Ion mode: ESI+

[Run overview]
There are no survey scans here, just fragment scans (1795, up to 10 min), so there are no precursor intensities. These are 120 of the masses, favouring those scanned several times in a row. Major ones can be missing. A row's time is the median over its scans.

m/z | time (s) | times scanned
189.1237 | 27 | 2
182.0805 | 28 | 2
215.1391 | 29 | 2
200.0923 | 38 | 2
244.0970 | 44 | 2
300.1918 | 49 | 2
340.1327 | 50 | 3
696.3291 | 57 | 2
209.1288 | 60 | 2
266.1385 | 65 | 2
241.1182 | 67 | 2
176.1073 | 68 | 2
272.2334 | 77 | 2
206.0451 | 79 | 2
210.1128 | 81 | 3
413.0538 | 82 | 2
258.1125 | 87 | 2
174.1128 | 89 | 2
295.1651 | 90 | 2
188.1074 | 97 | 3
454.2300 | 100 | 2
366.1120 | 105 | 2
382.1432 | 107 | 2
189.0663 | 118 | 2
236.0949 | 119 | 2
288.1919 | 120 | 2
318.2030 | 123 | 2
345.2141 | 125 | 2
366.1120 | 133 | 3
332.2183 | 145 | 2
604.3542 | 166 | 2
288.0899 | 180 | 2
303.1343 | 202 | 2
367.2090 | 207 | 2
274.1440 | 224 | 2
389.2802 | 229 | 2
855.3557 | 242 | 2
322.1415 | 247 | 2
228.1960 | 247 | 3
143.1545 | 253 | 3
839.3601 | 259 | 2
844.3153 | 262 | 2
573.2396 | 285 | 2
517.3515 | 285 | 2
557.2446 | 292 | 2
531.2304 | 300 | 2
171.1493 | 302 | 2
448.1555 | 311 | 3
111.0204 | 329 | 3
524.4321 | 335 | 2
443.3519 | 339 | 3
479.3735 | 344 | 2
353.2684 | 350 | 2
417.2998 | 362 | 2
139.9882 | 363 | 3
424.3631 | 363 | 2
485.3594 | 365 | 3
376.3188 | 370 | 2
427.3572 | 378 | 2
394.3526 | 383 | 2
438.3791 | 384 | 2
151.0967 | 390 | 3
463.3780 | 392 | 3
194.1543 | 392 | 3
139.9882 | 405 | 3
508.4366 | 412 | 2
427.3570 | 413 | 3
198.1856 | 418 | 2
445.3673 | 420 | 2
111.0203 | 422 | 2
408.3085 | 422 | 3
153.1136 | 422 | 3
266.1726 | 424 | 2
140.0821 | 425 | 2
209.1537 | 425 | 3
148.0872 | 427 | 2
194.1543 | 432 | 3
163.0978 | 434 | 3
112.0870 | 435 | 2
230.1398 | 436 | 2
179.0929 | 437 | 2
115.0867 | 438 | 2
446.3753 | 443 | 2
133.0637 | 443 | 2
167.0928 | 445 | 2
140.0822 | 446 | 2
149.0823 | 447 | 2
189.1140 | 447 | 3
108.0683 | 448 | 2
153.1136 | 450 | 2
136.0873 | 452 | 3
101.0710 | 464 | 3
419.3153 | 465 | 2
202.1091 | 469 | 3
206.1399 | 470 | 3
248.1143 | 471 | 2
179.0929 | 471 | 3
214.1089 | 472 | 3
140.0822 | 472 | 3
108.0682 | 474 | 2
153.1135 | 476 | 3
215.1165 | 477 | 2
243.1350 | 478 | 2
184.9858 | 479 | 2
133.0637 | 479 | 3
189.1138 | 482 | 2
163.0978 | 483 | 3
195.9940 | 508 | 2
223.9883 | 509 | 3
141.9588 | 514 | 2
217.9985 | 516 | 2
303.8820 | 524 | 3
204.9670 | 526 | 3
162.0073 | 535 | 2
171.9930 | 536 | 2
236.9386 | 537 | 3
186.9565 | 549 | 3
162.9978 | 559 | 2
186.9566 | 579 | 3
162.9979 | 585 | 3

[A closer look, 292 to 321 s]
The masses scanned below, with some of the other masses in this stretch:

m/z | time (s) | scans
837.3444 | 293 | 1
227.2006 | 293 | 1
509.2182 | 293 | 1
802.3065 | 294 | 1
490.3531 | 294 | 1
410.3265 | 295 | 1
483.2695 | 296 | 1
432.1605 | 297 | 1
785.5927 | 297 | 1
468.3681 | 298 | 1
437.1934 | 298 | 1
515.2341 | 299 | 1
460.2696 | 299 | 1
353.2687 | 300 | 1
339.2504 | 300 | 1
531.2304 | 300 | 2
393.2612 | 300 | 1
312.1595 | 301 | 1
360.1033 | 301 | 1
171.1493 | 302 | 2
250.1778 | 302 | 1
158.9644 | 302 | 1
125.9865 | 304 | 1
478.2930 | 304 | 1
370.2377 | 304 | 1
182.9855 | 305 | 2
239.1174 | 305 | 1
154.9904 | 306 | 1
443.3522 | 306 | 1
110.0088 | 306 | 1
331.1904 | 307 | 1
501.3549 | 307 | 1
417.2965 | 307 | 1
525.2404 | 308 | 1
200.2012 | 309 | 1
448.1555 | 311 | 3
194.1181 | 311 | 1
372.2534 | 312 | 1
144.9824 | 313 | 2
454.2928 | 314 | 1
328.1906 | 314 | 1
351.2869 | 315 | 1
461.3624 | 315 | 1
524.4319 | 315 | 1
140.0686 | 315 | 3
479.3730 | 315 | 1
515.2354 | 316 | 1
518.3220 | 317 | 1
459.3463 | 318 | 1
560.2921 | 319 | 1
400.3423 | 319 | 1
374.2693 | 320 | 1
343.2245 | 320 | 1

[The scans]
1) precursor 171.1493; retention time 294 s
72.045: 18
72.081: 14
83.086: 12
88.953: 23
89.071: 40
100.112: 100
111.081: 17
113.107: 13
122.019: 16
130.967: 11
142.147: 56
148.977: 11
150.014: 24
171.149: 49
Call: Ion C9H19N2O+, likely [M+H]+ of C9H18N2O; structure open.
Assigned peaks:
  171.149 C9H19N2O+ precursor
  113.107 C6H13N2+ loss of C3H6O
  111.081 C7H11O+ loss of C2H8N2
  100.112 C6H14N+ loss of C3H5NO
  89.071 C3H9N2O+ loss of C6H10
  83.086 C6H11+ loss of C3H8N2O
  72.081 C4H10N+ loss of C5H9NO
  72.045 C3H6NO+ loss of C6H13N

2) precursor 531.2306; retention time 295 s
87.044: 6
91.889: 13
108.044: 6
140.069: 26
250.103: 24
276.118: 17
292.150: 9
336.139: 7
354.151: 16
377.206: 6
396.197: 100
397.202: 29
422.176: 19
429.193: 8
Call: Tentative composition C31H32FN2O5+.
Assigned peaks:
  354.151 C21H21FNO3+
  292.150 C20H19FN+
  276.118 C19H15FN+
  250.103 C17H13FN+
  108.044 C6H6NO+
  87.044 C4H7O2+

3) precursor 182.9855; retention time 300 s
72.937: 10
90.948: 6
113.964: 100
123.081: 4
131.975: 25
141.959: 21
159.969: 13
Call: Reads as inorganic or metal-containing ion.

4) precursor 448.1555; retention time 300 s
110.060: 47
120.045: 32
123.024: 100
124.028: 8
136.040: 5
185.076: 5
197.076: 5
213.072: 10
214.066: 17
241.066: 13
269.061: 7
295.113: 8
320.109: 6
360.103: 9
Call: Tentative composition C26H23FNO5+.
Assigned peaks:
  320.109 C20H15FNO2+
  213.072 C14H10FO+
  197.076 C14H10F+
  185.076 C13H10F+
  136.040 C7H6NO2+
  123.024 C7H4FO+
  120.045 C7H6NO+
  110.060 C6H8NO+

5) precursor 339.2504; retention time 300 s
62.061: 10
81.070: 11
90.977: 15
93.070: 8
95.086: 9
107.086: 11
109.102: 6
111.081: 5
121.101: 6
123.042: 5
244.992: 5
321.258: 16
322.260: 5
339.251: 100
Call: Tentative composition C18H36NaO4+. A better scan would help confirm this.

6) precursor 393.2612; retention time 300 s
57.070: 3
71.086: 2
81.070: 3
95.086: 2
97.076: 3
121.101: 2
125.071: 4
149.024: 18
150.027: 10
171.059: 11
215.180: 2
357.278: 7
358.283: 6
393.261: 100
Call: Composition C21H38NaO5+; not identified further. Another ion of the same compound would help confirm this.

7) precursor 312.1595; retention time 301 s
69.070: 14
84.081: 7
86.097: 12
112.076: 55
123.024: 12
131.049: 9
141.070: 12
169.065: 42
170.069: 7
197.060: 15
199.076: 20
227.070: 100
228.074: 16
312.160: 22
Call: [M+H]+ of C19H21NO3, probably Piperettine, O=C(C=CC=CC=Cc1ccc2c(c1)OCO2)N1CCCCC1. Class: Benzodioxoles.
Assigned peaks:
  312.160 C19H22NO3+ precursor
  227.070 C14H11O3+ loss of C5H11N
  199.076 C13H11O2+
  197.060 C13H9O2+
  169.065 C12H9O+
  141.070 C11H9+
  131.049 C9H7O+
  112.076 C6H10NO+
  86.097 C5H12N+
  84.081 C5H10N+ tetrahydropyridinium (piperidine type)
  69.070 C5H9+
Ranked candidates for C19H21NO3 [M+H]+:
  Piperettine, O=C(C=CC=CC=Cc1ccc2c(c1)OCO2)N1CCCCC1 (72%)
  none of these (28%)

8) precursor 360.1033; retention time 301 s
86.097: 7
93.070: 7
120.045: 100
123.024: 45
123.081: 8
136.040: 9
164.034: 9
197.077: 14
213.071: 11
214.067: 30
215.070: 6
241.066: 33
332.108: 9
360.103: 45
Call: Tentative formulas, best first: C22H15FNO3+, score 0.34. By mass alone: 123.081 C8H11O+, 93.070 C7H9+, 86.097 C5H12N+.

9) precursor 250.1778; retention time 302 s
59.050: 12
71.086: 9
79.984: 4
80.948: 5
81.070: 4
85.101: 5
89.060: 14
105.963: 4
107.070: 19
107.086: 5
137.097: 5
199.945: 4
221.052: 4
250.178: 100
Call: Composition C13H25NNaO2+; not identified further. Another ion of the same compound would help confirm this.
Assigned peaks:
  250.178 C13H25NNaO2+ precursor
  137.097 C9H13O+
  107.086 C8H11+
  85.101 C6H13+
  81.070 C6H9+
  71.086 C5H11+
  59.050 C3H7O+

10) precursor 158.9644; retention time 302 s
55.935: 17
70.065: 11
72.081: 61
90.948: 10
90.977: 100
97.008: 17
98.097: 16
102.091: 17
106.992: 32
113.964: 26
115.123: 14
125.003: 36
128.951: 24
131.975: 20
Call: Reads as salt cluster ion. A better scan would help confirm this.

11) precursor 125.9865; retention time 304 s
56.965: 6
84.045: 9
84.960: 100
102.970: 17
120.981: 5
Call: Probably not a sample metabolite as such: calcium adduct ion, CaC3H4NO2+.

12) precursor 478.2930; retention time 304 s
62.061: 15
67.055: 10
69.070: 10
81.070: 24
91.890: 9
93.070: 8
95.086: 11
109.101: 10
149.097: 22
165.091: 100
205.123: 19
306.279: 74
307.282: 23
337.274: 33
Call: Level 3: LPE 18:2 | C23H44NO7P | [M+H]+.
Assigned peaks:
  337.274 C21H37O3+
  306.279 C20H36NO+
  205.123 C13H17O2+
  165.091 C10H13O2+
  149.097 C10H13O+
  109.101 C8H13+
  95.086 C7H11+
  93.070 C7H9+
  81.070 C6H9+
  69.070 C5H9+
  67.055 C5H7+
  62.061 C2H8NO+

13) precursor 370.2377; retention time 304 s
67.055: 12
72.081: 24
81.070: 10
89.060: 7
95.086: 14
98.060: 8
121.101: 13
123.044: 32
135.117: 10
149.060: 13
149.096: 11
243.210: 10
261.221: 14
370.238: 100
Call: Ion C23H32NO3+, likely [M+H]+ of C23H31NO3; structure open.
Assigned peaks:
  370.238 C23H32NO3+ precursor
  261.221 C18H29O+
  243.210 C18H27+
  149.096 C10H13O+
  149.060 C9H9O2+
  135.117 C10H15+
  123.044 C7H7O2+
  121.101 C9H13+
  98.060 C5H8NO+
  95.086 C7H11+
  81.070 C6H9+
  72.081 C4H10N+
  67.055 C5H7+
Ranked candidates for C23H31NO3 [M+H]+:
  O=C(C=CC=CCCCCCCC=Cc1ccc(O)c(O)c1)N1CCCC1 (in silico) (21%)
  none of these (79%)

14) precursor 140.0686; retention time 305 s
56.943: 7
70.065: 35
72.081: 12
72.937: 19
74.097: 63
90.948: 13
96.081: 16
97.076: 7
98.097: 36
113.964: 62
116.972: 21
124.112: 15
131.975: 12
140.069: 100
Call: By mass alone: 72.081 C4H10N+, 70.065 C4H8N+. Possible markers: 70.065 (proline immonium).

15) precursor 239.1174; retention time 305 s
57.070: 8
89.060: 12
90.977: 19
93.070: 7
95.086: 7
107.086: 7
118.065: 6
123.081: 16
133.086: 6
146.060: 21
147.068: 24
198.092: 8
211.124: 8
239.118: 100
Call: Tentative composition C15H15N2O+. A better scan would help confirm this.
Assigned peaks:
  239.118 C15H15N2O+ precursor
  211.124 C14H15N2+ loss of CO
  198.092 C13H12NO+ loss of C2H3N
  147.068 C9H9NO+•
  146.060 C9H8NO+ loss of C6H7N
  123.081 C8H11O+
  118.065 C8H8N+
  107.086 C8H11+
  95.086 C7H11+
  93.070 C7H9+
  57.070 C4H9+

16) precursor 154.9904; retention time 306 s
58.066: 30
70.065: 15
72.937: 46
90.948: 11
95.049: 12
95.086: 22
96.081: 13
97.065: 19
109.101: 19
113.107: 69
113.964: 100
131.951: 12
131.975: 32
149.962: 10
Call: Probably not a sample metabolite as such: iron adduct ion, FeC4H7N2O+.

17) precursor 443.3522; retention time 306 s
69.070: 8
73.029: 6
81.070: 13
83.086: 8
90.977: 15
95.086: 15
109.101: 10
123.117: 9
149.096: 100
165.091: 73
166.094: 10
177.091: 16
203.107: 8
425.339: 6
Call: Composition C29H47O3+; not identified further. Class: Prenol lipids.
Assigned peaks:
  203.107 C13H15O2+
  177.091 C11H13O2+
  165.091 C10H13O2+
  149.096 C10H13O+
  123.117 C9H15+
  109.101 C8H13+
  95.086 C7H11+
  83.086 C6H11+
  81.070 C6H9+
  73.029 C3H5O2+
  69.070 C5H9+

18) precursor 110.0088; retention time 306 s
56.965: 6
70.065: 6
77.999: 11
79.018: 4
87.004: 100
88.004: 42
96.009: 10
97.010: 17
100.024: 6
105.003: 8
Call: Probably not a sample metabolite as such: magnesium adduct ion, MgC3H4NO2+.

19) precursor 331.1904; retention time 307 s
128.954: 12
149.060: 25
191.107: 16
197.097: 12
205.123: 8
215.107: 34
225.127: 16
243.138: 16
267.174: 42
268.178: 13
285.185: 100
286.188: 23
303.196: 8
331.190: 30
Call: [M+H]+ of C20H26O4. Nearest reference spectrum carnosol, c1(C(C)C)cc2c(c(O)c1O)C13CCCC(C)(C)C1CC2OC3=O; the fit is partial, so an isomer is as likely. Compound class: Prenol lipids.
Assigned peaks:
  331.190 C20H27O4+ precursor
  303.196 C19H27O3+ loss of CO
  285.185 C19H25O2+ loss of CH2O2
  267.174 C19H23O+ loss of CH2O2 + H2O
  243.138 C16H19O2+ loss of C4H8O2
  225.127 C16H17O+
  215.107 C14H15O2+
  205.123 C13H17O2+
  197.097 C14H13O+
  191.107 C12H15O2+
  149.060 C9H9O2+

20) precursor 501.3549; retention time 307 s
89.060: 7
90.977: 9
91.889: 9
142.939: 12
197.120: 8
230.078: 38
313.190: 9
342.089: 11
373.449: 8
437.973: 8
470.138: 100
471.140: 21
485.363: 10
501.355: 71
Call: Composition C29H50NaO5+; not identified further. Another ion of the same compound would help confirm this. Much of the strong signal is not assigned to this ion.

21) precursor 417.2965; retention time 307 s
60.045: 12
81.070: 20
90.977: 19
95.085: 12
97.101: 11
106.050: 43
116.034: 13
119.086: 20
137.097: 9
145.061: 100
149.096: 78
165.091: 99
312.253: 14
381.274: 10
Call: Ion C21H41N2O6+, likely [M+H]+ of C21H40N2O6; structure open. Class: Carboxylic acids and derivatives.
Assigned peaks:
  381.274 C21H37N2O4+ loss of 2 H2O
  312.253 C18H34NO3+
  165.091 C10H13O2+
  149.096 C10H13O+
  145.061 C5H9N2O3+
  137.097 C9H13O+
  119.086 C9H11+
  116.034 C4H6NO3+
  106.050 C3H8NO3+
  97.101 C7H13+
  95.085 C7H11+
  81.070 C6H9+
  60.045 C2H6NO+
Ranked candidates for C21H40N2O6 [M+H]+:
  CCCCCCCCCCCCCC(O)CC(=O)NCC(=O)NC(CO)C(=O)O (in silico) (9%)
  CC(C)CCCCCCCCCCC(O)CC(=O)NCC(=O)NC(CO)C(=O)O (in silico) (4%)
  none of these (87%)

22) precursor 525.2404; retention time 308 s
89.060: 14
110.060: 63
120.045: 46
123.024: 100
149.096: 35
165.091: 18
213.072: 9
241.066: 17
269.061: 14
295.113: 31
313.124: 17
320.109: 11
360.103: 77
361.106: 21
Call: By mass alone: 149.096 C10H13O+, 110.060 C6H8NO+, 89.060 C4H9O2+.

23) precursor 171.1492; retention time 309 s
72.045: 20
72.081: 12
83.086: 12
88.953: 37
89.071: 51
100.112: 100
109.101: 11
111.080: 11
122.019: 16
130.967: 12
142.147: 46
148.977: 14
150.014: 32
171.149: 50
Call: Ion C9H19N2O+, likely [M+H]+ of C9H18N2O; structure open.
Assigned peaks:
  171.149 C9H19N2O+ precursor
  111.080 C7H11O+ loss of C2H8N2
  109.101 C8H13+ loss of CH6N2O
  100.112 C6H14N+ loss of C3H5NO
  89.071 C3H9N2O+ loss of C6H10
  83.086 C6H11+ loss of C3H8N2O
  72.081 C4H10N+ loss of C5H9NO
  72.045 C3H6NO+ loss of C6H13N

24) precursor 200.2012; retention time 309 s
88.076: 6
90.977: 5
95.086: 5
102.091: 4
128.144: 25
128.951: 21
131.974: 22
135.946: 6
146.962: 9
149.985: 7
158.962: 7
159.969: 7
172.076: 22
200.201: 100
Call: Tentative composition C12H26NO+.

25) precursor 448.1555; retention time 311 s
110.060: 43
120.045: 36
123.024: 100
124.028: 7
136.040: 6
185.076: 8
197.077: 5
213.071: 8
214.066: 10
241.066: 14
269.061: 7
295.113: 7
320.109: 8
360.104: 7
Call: Tentative composition C26H23FNO5+.
Assigned peaks:
  360.104 C22H15FNO3+ loss of C4H8O2
  320.109 C20H15FNO2+
  269.061 C16H10FO3+
  241.066 C15H10FO2+
  214.066 C13H9FNO+
  213.071 C14H10FO+
  197.077 C14H10F+
  185.076 C13H10F+
  123.024 C7H4FO+
  120.045 C7H6NO+
  110.060 C6H8NO+

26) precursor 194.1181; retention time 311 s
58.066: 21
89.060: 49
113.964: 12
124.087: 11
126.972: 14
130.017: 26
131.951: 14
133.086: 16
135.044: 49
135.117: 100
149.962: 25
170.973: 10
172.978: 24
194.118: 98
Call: Tentative composition C11H16NO2+. A better scan would help confirm this.
Assigned peaks:
  194.118 C11H16NO2+ precursor
  135.117 C10H15+ loss of CHNO2
  135.044 C8H7O2+ loss of C3H9N
  58.066 C3H8N+
Ranked candidates:
  (3-carboxyphenyl)methyl-trimethylazanium, C[N+](C)(C)Cc1cccc(C(=O)O)c1 as [M]+ (24%)
  (4-carboxyphenyl)methyl-trimethylazanium, C[N+](C)(C)Cc1ccc(C(=O)O)cc1 as [M]+ (13%)
  1,3-Benzodioxolylbutanamine, CCC(N)Cc1ccc2c(c1)OCO2 as [M+H]+ (5%)
  none of these (58%)

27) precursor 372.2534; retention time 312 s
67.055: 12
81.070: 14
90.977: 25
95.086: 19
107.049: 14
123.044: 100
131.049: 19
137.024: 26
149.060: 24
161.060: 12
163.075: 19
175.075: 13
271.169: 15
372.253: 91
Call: Composition C23H34NO3+; not identified further. Class: Phenols.
Assigned peaks:
  372.253 C23H34NO3+ precursor
  271.169 C18H23O2+
  175.075 C11H11O2+
  163.075 C10H11O2+
  161.060 C10H9O2+
  149.060 C9H9O2+
  137.024 C7H5O3+
  131.049 C9H7O+
  123.044 C7H7O2+
  107.049 C7H7O+
  95.086 C7H11+
  81.070 C6H9+
  67.055 C5H7+

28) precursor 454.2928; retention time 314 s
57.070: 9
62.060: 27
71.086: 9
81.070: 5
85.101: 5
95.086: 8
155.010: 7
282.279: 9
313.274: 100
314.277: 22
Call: lysophosphatidylethanolamine; LPE 16:0; C21H44NO7P; [M+H]+. Branching and the place of the chain on the backbone are not determined.
Assigned peaks:
  313.274 C19H37O3+
  282.279 C18H36NO+
  155.010 C3H8O5P+
  95.086 C7H11+
  85.101 C6H13+
  81.070 C6H9+
  71.086 C5H11+
  62.060 C2H8NO+
  57.070 C4H9+

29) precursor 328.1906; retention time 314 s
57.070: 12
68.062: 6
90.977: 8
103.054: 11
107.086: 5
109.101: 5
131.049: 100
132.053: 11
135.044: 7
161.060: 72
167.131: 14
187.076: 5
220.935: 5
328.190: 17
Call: Composition C20H26NO3+; not identified further. Class: Benzodioxoles.
Assigned peaks:
  328.190 C20H26NO3+ precursor
  187.076 C12H11O2+
  161.060 C10H9O2+
  135.044 C8H7O2+
  131.049 C9H7O+
  109.101 C8H13+
  107.086 C8H11+
  103.054 C8H7+
  57.070 C4H9+

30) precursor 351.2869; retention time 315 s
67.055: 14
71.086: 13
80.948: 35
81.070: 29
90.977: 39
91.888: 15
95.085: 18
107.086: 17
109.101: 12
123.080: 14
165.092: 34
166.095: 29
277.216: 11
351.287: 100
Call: By mass alone: 123.080 C8H11O+, 109.101 C8H13+, 107.086 C8H11+, 95.085 C7H11+, 81.070 C6H9+, 71.086 C5H11+, 67.055 C5H7+.

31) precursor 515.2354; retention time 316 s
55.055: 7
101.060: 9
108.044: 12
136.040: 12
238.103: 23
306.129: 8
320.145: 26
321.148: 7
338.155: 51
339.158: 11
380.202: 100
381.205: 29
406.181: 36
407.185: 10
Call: Ion C31H32FN2O4+, likely [M+H]+ of C31H31FN2O4; structure open.
Assigned peaks:
  238.103 C16H13FN+
  108.044 C6H6NO+
  101.060 C5H9O2+
  55.055 C4H7+
Ranked candidates for C31H31FN2O4 [M+H]+:
  CC(C)c1c(C(=O)Nc2ccc(O)cc2)c(-c2ccccc2)c(-c2ccc(F)cc2)n1CCCCC(=O)O (in silico) (16%)
  none of these (84%)

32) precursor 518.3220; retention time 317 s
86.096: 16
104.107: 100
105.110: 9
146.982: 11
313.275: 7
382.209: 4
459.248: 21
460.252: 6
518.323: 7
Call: [M+Na]+ of LPC 16:0, C24H50NO7P; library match, given at the level the spectrum supports. The spectrum gives chain length, not branching or attachment site. Class: lysophosphatidylcholine.
Assigned peaks:
  518.323 C24H50NNaO7P+ precursor
  459.248 C21H41NaO7P+ loss of C3H9N
  313.275 C19H37O3+
  146.982 C2H5NaO4P+
  104.107 C5H14NO+
  86.096 C5H12N+

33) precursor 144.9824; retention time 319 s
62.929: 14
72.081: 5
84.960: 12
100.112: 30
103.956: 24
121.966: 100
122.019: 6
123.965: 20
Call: Reads as inorganic or metal-containing ion.

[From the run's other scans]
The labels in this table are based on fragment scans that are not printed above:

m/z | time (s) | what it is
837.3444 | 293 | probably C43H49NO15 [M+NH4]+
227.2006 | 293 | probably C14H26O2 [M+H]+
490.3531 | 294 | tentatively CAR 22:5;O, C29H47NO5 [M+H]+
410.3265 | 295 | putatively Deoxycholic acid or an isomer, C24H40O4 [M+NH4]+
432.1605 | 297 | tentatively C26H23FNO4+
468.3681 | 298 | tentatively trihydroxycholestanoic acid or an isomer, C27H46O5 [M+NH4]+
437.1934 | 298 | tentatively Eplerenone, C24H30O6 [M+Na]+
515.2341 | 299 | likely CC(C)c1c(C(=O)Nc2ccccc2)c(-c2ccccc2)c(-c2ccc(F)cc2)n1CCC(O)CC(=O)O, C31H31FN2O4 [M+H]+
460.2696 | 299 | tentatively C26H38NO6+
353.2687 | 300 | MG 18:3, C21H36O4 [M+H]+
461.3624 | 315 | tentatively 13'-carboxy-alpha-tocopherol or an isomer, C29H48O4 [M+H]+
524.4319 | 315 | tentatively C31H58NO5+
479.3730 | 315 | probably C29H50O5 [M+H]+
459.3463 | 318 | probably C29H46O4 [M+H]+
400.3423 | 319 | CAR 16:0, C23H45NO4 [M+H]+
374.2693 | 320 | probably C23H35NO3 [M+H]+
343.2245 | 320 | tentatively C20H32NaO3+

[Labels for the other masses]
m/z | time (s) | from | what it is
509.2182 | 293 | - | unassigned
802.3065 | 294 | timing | probably [M+H-H2O]+ of the molecule that gives 837.3444 (C43H49NO15)
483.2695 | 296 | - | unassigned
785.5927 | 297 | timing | probably [2M+H]+ of the molecule that gives 410.3265 (putatively Deoxycholic acid or an isomer)
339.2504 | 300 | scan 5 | tentatively C18H36NaO4+
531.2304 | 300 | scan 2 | tentatively C31H32FN2O5+
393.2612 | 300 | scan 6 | probably C21H38NaO5+
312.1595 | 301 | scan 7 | likely Piperettine, C19H21NO3 [M+H]+
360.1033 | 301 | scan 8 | unassigned
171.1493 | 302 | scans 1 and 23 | probably C9H18N2O [M+H]+
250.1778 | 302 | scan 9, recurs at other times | probably C13H25NNaO2+ (perhaps background, or a peak's tail)
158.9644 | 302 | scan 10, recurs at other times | probably a salt cluster ion (perhaps background, or a peak's tail)
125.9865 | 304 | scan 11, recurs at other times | probably a calcium adduct ion (perhaps background, or a peak's tail)
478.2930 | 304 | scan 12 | LPE 18:2, C23H44NO7P [M+H]+
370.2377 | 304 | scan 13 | probably C23H31NO3 [M+H]+
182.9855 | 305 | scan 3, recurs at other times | probably an inorganic or metal-containing ion (perhaps background, or a peak's tail)
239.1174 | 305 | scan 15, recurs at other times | tentatively C15H15N2O+ (perhaps background, or a peak's tail)
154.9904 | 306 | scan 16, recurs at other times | probably an iron adduct ion (perhaps background, or a peak's tail)
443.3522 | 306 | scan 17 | C29H47O3+
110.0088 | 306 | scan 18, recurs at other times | probably a magnesium adduct ion (perhaps background, or a peak's tail)
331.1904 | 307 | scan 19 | tentatively carnosol or an isomer, C20H26O4 [M+H]+
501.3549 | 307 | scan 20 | probably C29H50NaO5+ (the spectrum may be mixed)
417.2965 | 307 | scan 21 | probably C21H40N2O6 [M+H]+
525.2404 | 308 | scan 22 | unassigned
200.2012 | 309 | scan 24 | tentatively C12H26NO+
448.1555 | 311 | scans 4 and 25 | tentatively C26H23FNO5+
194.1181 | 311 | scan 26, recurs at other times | tentatively C11H16NO2+ (perhaps background, or a peak's tail)
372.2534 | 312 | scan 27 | C23H34NO3+
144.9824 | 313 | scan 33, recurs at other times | probably an inorganic or metal-containing ion (perhaps background, or a peak's tail)
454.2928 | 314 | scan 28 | LPE 16:0, C21H44NO7P [M+H]+
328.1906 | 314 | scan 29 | C20H26NO3+
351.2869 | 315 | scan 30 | unassigned
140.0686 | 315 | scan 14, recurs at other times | unassigned (perhaps background, or a peak's tail)
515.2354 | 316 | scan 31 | probably C31H31FN2O4 [M+H]+
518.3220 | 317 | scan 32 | putatively LPC 16:0, C24H50NO7P [M+Na]+
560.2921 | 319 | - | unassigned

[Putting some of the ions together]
- At 293 s, 2 masses probably come from one molecule, C43H49NO15: 837.3444 [M+NH4]+ and 802.3065 [M+H-H2O]+.
- At 295 s, 2 masses probably come from one molecule, putatively Deoxycholic acid or an isomer (C24H40O4): 410.3265 [M+NH4]+ and 785.5927 [2M+H]+.